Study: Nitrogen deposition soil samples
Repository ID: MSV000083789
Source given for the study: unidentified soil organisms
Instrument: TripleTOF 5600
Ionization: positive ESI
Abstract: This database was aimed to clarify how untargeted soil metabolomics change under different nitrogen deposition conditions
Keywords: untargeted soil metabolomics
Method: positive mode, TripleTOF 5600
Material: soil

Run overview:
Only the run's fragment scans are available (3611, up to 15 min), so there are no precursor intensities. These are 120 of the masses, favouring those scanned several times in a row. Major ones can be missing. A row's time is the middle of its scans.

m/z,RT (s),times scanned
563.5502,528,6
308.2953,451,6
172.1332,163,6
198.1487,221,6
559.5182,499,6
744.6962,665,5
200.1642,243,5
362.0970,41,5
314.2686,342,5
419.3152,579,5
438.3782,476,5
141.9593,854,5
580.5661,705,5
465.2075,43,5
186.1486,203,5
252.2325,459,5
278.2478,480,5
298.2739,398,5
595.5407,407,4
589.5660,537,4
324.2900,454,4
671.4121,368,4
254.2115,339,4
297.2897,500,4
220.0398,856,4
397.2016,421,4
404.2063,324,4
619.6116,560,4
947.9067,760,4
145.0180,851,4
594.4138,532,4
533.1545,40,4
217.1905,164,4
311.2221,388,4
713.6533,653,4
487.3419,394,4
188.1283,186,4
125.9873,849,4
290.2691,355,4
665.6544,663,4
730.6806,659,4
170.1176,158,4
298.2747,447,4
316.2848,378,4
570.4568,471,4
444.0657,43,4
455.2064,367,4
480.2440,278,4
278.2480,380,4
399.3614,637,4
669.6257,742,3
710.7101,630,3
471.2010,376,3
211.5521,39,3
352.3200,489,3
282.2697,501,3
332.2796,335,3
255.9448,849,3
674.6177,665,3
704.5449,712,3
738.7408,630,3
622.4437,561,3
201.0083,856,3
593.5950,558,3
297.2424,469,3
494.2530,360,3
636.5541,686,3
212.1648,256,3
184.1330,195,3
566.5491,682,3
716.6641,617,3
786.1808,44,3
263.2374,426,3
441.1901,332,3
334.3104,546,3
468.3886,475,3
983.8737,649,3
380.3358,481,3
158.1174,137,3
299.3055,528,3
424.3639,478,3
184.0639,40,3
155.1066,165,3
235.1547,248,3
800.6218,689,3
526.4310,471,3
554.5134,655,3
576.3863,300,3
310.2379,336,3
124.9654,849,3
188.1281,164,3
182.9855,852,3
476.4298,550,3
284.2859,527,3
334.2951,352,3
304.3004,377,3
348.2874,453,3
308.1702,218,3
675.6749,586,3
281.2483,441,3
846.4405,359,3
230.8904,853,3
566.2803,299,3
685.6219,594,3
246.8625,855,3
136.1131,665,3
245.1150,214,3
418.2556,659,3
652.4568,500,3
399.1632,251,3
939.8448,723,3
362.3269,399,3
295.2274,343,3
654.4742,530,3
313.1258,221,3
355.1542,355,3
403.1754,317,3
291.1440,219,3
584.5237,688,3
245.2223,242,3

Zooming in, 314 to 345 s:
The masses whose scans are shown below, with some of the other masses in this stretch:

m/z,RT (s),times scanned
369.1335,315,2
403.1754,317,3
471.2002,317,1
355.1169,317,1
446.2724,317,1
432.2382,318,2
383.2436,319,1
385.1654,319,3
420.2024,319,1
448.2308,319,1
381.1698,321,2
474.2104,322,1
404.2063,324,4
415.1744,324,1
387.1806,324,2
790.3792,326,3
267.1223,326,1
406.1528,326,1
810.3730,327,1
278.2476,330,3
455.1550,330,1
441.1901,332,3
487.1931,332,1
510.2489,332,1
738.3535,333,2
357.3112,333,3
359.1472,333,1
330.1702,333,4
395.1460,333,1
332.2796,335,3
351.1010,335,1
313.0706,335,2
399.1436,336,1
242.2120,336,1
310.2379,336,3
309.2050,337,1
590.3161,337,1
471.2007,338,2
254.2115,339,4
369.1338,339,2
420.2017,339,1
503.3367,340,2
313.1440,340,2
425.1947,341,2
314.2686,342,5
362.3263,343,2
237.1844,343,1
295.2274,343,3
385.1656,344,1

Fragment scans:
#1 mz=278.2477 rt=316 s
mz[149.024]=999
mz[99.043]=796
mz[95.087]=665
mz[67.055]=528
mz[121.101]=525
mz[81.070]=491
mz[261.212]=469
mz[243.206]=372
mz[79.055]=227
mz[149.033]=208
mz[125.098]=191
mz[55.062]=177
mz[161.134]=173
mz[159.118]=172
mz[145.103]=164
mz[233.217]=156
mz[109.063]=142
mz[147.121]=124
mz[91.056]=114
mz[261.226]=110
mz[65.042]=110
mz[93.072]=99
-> Ion formula C18H32NO+; adduct and structure open. This scan alone may not settle the call. Some main peaks are unassigned, so the spectrum may be mixed.

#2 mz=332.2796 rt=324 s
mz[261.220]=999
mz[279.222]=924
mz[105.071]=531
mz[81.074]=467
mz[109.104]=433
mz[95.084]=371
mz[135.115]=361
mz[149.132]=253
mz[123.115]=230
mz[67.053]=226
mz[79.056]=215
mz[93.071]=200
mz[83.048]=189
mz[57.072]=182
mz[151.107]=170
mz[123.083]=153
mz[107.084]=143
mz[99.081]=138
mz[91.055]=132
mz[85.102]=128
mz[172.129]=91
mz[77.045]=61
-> Tentative composition C18H38NO4+.

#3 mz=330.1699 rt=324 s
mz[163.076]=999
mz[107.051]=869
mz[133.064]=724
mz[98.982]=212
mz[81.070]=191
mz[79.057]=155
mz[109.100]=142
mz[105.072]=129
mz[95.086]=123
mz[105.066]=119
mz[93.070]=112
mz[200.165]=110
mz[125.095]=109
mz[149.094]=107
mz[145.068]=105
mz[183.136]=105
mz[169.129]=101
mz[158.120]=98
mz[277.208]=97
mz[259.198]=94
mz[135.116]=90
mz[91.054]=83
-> Likely c1cc(OCC2CO2)ccc1Cc1ccc(OCC2CO2)cc1 or a close isomer (C19H20O4, [M+NH4]+). Confidence 0.75.
Peak assignments:
- 81.070 C6H9+
- 91.054 C7H7+
- 93.070 C7H9+
- 95.086 C7H11+
- 107.051 C7H7O+
- 109.100 C8H13+
- 125.095 C8H13O+
- 133.064 C9H9O+
- 135.116 C10H15+
- 163.076 C10H11O2+
- 183.136 C11H19O2+
Chance of each structure for C19H20O4 [M+NH4]+:
- c1cc(OCC2CO2)ccc1Cc1ccc(OCC2CO2)cc1 0.41
- c1ccc(OCC2CO2)c(Cc2ccccc2OCC2CO2)c1 0.04
- something else 0.55

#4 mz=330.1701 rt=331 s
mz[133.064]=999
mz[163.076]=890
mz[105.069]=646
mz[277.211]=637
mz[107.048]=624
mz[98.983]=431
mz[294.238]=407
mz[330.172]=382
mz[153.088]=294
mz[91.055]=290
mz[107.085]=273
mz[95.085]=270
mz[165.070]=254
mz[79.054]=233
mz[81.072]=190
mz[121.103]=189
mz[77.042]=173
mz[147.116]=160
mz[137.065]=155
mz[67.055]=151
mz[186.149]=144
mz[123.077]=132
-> Tentatively c1cc(OCC2CO2)ccc1Cc1ccc(OCC2CO2)cc1 or a related isomer (C19H20O4, [M+NH4]+). Confidence 0.64.
Peak assignments:
- 67.055 C5H7+
- 79.054 C6H7+
- 81.072 C6H9+
- 91.055 C7H7+
- 95.085 C7H11+
- 105.069 C8H9+
- 107.048 C7H7O+
- 107.085 C8H11+
- 121.103 C9H13+
- 133.064 C9H9O+
- 147.116 C11H15+
- 163.076 C10H11O2+
- 165.070 C13H9+
- 330.172 C19H24NO4+ precursor
Chance of each structure for C19H20O4 [M+NH4]+:
- c1cc(OCC2CO2)ccc1Cc1ccc(OCC2CO2)cc1 0.17
- something else 0.83

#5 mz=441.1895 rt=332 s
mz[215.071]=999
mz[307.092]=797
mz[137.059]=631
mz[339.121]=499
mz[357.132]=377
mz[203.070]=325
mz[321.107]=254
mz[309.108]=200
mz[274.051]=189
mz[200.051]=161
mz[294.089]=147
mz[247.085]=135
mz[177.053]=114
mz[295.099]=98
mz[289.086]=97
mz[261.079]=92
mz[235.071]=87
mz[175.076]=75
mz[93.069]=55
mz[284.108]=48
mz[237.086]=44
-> Tentatively COc1cc(C2Oc3c(OC)cc(C=CC=O)cc3C2COC(=O)CC(C)C)ccc1O or a related isomer (C25H28O7, [M+H]+). Confidence 0.51.
Peak assignments:
- 93.069 C7H9+
- 137.059 C8H9O2+
- 175.076 C11H11O2+
- 203.070 C12H11O3+
- 215.071 C13H11O3+
- 295.099 C18H15O4+
- 339.121 C20H19O5+
- 357.132 C20H21O6+ (C5H8O lost)
Chance of each structure for C25H28O7 [M+H]+:
- COc1cc(C2Oc3c(OC)cc(C=CC=O)cc3C2COC(=O)CC(C)C)ccc1O 0.43
- something else 0.57

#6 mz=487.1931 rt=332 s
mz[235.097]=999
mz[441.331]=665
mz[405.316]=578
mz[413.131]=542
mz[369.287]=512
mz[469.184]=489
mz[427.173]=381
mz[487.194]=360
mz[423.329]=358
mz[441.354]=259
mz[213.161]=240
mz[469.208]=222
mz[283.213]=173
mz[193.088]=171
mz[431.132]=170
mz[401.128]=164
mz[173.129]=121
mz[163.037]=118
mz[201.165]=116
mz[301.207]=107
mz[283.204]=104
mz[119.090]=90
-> Neutral losses: H2O to 469.184, C4H8 to 431.132, C2H4O2 to 427.173.

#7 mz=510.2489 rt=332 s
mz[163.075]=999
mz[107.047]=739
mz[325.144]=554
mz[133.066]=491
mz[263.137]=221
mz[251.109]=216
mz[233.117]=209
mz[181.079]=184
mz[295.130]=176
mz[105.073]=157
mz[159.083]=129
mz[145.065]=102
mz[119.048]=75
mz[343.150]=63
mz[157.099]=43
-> Ion formula C29H36NO7+; adduct and structure open. Confidence 0.98.
Peak assignments:
- 119.048 C8H7O+
- 133.066 C9H9O+
- 145.065 C10H9O+
- 163.075 C10H11O2+
- 233.117 C14H17O3+
- 251.109 C17H15O2+
- 325.144 C20H21O4+

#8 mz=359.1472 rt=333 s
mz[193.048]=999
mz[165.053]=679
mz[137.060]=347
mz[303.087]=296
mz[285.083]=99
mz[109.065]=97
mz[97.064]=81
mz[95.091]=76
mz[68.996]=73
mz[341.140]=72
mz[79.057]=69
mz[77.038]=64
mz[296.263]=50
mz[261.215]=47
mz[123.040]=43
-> Ion C20H23O6+, likely [M+H]+ of C20H22O6; structure open. Confidence 0.87.
Peak assignments:
- 68.996 C3HO2+
- 77.038 C6H5+
- 97.064 C6H9O+
- 109.065 C7H9O+
- 137.060 C8H9O2+
- 165.053 C9H9O3+
- 193.048 C10H9O4+
- 303.087 C16H15O6+ (C4H8 lost)
- 341.140 C20H21O5+ (H2O lost)

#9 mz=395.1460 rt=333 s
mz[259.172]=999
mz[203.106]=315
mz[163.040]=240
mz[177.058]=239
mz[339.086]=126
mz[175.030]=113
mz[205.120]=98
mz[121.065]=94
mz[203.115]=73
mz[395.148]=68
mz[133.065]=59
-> Neutral losses: C4H8 to 339.086. Ranked ion formulas (unconfirmed): C18H23N2O8+, score 0.23.

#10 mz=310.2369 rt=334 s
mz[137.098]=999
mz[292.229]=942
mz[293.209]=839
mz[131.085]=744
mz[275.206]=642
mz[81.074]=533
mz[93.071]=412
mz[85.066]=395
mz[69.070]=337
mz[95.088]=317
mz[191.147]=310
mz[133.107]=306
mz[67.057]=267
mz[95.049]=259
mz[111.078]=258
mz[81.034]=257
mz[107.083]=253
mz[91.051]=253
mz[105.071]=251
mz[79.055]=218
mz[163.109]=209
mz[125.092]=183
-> Ion formula C18H32NO3+; adduct and structure open. Confidence 0.99.
Peak assignments:
- 69.070 C5H9+
- 79.055 C6H7+
- 81.034 C5H5O+
- 85.066 C5H9O+
- 93.071 C7H9+
- 95.049 C6H7O+
- 105.071 C8H9+
- 131.085 C10H11+
- 137.098 C9H13O+
- 292.229 C18H30NO2+ (H2O lost)
- 293.209 C18H29O3+ (NH3 lost)

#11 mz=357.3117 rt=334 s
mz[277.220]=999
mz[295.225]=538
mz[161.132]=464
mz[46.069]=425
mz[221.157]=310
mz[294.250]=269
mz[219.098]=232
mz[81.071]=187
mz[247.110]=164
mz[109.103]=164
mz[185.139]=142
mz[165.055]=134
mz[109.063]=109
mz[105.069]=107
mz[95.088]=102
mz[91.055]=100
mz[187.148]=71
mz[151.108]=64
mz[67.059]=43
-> Small ions: 109.103 C8H13+, 91.055 C7H7+, 81.071 C6H9+.

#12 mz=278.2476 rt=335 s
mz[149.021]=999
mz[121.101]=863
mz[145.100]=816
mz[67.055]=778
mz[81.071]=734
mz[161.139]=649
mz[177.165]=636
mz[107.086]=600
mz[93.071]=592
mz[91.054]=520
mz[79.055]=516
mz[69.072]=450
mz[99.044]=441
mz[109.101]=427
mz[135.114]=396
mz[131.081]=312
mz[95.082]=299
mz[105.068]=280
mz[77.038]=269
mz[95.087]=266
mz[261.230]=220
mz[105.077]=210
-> Tentative composition C18H32NO+. Confidence 0.89.
Peak assignments:
- 67.055 C5H7+
- 77.038 C6H5+
- 79.055 C6H7+
- 81.071 C6H9+
- 91.054 C7H7+
- 93.071 C7H9+
- 95.087 C7H11+
- 107.086 C8H11+
- 109.101 C8H13+
- 121.101 C9H13+
- 145.100 C11H13+
- 177.165 C13H21+

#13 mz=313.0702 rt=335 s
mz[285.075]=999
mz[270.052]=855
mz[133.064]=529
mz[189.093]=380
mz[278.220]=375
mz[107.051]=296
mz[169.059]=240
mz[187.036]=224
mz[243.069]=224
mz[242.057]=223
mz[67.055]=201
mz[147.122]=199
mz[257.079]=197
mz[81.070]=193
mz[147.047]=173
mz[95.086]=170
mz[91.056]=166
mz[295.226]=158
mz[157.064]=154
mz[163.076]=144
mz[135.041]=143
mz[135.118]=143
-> Tentative composition C17H13O6+. Confidence 0.87.
Peak assignments:
- 67.055 C5H7+
- 107.051 C7H7O+
- 133.064 C9H9O+
- 157.064 C11H9O+
- 257.079 C15H13O4+ (C2O2 lost)
- 285.075 C16H13O5+ (CO lost)
Chance of each structure for C17H12O6 [M+H]+:
- Aflatoxin b1, COc1cc2c(c3oc(=O)c4c(c13)CCC4=O)C1C=COC1O2 0.13
- something else 0.87

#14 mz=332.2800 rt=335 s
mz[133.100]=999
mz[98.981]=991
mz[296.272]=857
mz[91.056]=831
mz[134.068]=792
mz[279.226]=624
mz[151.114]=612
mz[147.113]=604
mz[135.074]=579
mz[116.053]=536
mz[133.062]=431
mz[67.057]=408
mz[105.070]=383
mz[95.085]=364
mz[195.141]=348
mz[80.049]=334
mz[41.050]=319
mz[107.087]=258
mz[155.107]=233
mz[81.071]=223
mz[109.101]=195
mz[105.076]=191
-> Tentative composition C18H38NO4+. This scan alone may not settle the call.

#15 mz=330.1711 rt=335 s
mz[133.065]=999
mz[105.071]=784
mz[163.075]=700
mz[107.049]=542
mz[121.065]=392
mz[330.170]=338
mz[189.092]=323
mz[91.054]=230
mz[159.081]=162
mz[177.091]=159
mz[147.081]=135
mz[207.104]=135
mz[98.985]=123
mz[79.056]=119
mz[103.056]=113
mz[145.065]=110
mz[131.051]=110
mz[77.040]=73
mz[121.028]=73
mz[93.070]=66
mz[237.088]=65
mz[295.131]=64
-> Level 3: C19H20O4 | [M+NH4]+ | 2,2`-{Methylenebis[(4,1-phenylene)oxymethylene]}bis(oxirane) or isomer | c1cc(OCC2CO2)ccc1Cc1ccc(OCC2CO2)cc1.
Peak assignments:
- 77.040 C6H5+
- 79.056 C6H7+
- 91.054 C7H7+
- 93.070 C7H9+
- 103.056 C8H7+
- 107.049 C7H7O+
- 121.065 C8H9O+
- 133.065 C9H9O+
- 145.065 C10H9O+
- 147.081 C10H11O+
- 159.081 C11H11O+
- 163.075 C10H11O2+
- 189.092 C12H13O2+
- 330.170 C19H24NO4+ precursor

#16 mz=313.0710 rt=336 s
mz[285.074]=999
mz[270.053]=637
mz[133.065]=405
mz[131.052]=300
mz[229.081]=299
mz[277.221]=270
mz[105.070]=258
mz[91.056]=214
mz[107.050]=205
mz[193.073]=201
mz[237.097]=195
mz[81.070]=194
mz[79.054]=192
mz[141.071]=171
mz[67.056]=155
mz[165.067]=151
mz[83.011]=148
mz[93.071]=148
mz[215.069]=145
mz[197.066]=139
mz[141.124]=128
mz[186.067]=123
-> Ion formula C17H13O6+; adduct and structure open. Confidence 0.94.
Peak assignments:
- 67.056 C5H7+
- 79.054 C6H7+
- 91.056 C7H7+
- 107.050 C7H7O+
- 133.065 C9H9O+
- 141.071 C11H9+
- 215.069 C13H11O3+ (C4H2O3 lost)
- 285.074 C16H13O5+ (CO lost)

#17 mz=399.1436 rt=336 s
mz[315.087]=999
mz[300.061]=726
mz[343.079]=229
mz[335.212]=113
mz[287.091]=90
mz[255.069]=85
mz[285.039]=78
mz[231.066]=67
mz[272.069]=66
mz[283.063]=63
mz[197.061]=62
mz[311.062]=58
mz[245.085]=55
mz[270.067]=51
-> Ion C22H23O7+, likely [M+H]+ of C22H22O7; structure open. Confidence 0.84.
Peak assignments:
- 197.061 C13H9O2+
- 231.066 C13H11O4+
- 283.063 C16H11O5+
- 285.039 C15H9O6+
- 287.091 C16H15O5+
- 315.087 C17H15O6+ (C5H8O lost)
- 343.079 C18H15O7+ (C4H8 lost)

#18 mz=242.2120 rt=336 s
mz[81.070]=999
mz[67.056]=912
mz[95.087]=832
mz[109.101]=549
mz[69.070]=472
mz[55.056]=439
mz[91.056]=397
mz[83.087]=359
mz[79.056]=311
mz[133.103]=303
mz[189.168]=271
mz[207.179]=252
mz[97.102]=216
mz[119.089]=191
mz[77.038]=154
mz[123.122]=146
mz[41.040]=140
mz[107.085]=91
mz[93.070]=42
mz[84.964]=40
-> Ion formula C14H28NO2+; adduct and structure open. Confidence 0.99.
Peak assignments:
- 41.040 C3H5+
- 55.056 C4H7+
- 69.070 C5H9+
- 77.038 C6H5+
- 79.056 C6H7+
- 81.070 C6H9+
- 83.087 C6H11+
- 91.056 C7H7+
- 93.070 C7H9+
- 95.087 C7H11+
- 97.102 C7H13+
- 107.085 C8H11+
- 109.101 C8H13+

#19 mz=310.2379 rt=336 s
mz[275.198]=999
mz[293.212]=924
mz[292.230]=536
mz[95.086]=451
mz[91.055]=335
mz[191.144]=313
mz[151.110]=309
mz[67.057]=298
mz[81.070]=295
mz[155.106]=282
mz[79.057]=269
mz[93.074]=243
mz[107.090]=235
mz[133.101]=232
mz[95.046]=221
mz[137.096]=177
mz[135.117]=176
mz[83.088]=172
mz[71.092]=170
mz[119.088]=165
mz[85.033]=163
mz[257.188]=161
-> Ion formula C18H32NO3+; adduct and structure open. Confidence 0.99.
Peak assignments:
- 81.070 C6H9+
- 91.055 C7H7+
- 95.086 C7H11+
- 133.101 C10H13+
- 135.117 C10H15+
- 137.096 C9H13O+
- 155.106 C9H15O2+
- 191.144 C13H19O+
- 275.198 C18H27O2+ (H2O + NH3 lost)
- 292.230 C18H30NO2+ (H2O lost)
- 293.212 C18H29O3+ (NH3 lost)

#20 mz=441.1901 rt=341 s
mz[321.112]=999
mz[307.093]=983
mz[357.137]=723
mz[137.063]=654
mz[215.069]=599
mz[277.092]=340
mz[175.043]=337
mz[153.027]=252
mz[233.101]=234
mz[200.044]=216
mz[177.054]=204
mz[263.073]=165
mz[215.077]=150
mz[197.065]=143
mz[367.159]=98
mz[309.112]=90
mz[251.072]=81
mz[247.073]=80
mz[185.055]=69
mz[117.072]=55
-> Tentatively COc1cc(C2Oc3c(OC)cc(C=CC=O)cc3C2COC(=O)CC(C)C)ccc1O or a related isomer (C25H28O7, [M+H]+). This scan alone may not settle the call. Confidence 0.51.
Peak assignments:
- 177.054 C10H9O3+
- 197.065 C6H13O7+
- 215.069 C13H11O3+
- 233.101 C10H17O6+
- 251.072 C16H11O3+
- 263.073 C17H11O3+
- 309.112 C19H17O4+
- 321.112 C20H17O4+
- 357.137 C20H21O6+ (C5H8O lost)
Chance of each structure for C25H28O7 [M+H]+:
- COc1cc(C2Oc3c(OC)cc(C=CC=O)cc3C2COC(=O)CC(C)C)ccc1O 0.35
- something else 0.65

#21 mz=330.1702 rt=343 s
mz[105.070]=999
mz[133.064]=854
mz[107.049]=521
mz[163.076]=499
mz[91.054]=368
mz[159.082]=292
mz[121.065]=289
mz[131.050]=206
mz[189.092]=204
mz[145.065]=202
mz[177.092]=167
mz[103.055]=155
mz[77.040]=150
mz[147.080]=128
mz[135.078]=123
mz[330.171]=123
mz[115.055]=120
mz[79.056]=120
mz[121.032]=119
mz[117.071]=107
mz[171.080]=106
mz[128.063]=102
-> Tentatively c1cc(OCC2CO2)ccc1Cc1ccc(OCC2CO2)cc1 or a related isomer (C19H20O4, [M+NH4]+). Confidence 0.55. Likely class: Benzene and substituted derivatives.
Peak assignments:
- 77.040 C6H5+
- 91.054 C7H7+
- 103.055 C8H7+
- 105.070 C8H9+
- 107.049 C7H7O+
- 115.055 C9H7+
- 117.071 C9H9+
- 121.065 C8H9O+
- 131.050 C9H7O+
- 133.064 C9H9O+
- 145.065 C10H9O+
- 147.080 C10H11O+
- 159.082 C11H11O+
- 163.076 C10H11O2+
- 171.080 C12H11O+
- 177.092 C11H13O2+
- 189.092 C12H13O2+
- 330.171 C19H24NO4+ precursor
Chance of each structure for C19H20O4 [M+NH4]+:
- c1cc(OCC2CO2)ccc1Cc1ccc(OCC2CO2)cc1 0.30
- c1ccc(OCC2CO2)c(Cc2ccccc2OCC2CO2)c1 0.12
- c1ccc(OCC2CO2)c(Cc2ccc(OCC3CO3)cc2)c1 0.07
- something else 0.51

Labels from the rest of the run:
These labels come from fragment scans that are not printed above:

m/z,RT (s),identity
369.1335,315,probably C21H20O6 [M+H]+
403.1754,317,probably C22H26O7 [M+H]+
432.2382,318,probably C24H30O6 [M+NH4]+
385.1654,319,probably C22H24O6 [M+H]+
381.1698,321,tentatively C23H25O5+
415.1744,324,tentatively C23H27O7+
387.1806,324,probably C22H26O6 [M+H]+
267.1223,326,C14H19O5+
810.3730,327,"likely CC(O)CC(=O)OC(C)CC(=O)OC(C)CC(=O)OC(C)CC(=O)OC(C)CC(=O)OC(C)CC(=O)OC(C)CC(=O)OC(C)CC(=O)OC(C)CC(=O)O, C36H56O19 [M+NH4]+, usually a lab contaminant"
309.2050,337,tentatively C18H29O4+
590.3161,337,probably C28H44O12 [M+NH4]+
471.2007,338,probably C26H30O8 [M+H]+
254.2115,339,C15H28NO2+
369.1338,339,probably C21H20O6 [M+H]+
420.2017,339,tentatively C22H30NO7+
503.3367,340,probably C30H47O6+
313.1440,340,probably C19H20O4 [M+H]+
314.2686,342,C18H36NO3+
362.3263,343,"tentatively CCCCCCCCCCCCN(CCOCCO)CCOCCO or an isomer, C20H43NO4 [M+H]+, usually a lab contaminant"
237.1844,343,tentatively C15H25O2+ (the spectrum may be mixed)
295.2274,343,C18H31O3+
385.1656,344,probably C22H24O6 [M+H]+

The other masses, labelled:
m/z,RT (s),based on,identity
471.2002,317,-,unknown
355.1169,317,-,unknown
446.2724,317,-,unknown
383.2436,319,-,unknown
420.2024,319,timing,probably [M+NH4]+ of the molecule that gives 403.1754 (C22H26O7)
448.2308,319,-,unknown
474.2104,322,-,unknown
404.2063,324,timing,probably [M+NH4]+ of the molecule that gives 387.1806 (C22H26O6)
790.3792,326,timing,probably [2M+NH4]+ of the molecule that gives 387.1806 (C22H26O6)
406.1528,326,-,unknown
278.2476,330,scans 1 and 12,probably C18H32NO+ (the spectrum may be mixed)
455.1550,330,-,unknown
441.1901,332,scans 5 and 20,"tentatively COc1cc(C2Oc3c(OC)cc(C=CC=O)cc3C2COC(=O)CC(C)C)ccc1O or an isomer, C25H28O7 [M+H]+"
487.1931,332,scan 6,unknown
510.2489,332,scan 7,C29H36NO7+
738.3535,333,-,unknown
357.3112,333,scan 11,unknown
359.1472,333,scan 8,probably C20H22O6 [M+H]+
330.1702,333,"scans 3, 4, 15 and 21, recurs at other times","likely c1cc(OCC2CO2)ccc1Cc1ccc(OCC2CO2)cc1 or an isomer, C19H20O4 [M+NH4]+, usually a lab contaminant (perhaps background, or a peak's tail)"
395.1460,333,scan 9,unknown
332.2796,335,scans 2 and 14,tentatively C18H38NO4+
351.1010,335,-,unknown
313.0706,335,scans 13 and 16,tentatively C17H13O6+
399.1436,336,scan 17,probably C22H22O7 [M+H]+
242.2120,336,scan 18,C14H28NO2+
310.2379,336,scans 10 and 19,C18H32NO3+
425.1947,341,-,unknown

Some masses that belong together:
- At 317 s, 2 masses probably come from one molecule, C22H26O7: 403.1754 [M+H]+ and 420.2024 [M+NH4]+.
- At 324 s, 3 masses probably come from one molecule, C22H26O6: 387.1806 [M+H]+, 404.2063 [M+NH4]+ and 790.3792 [2M+NH4]+.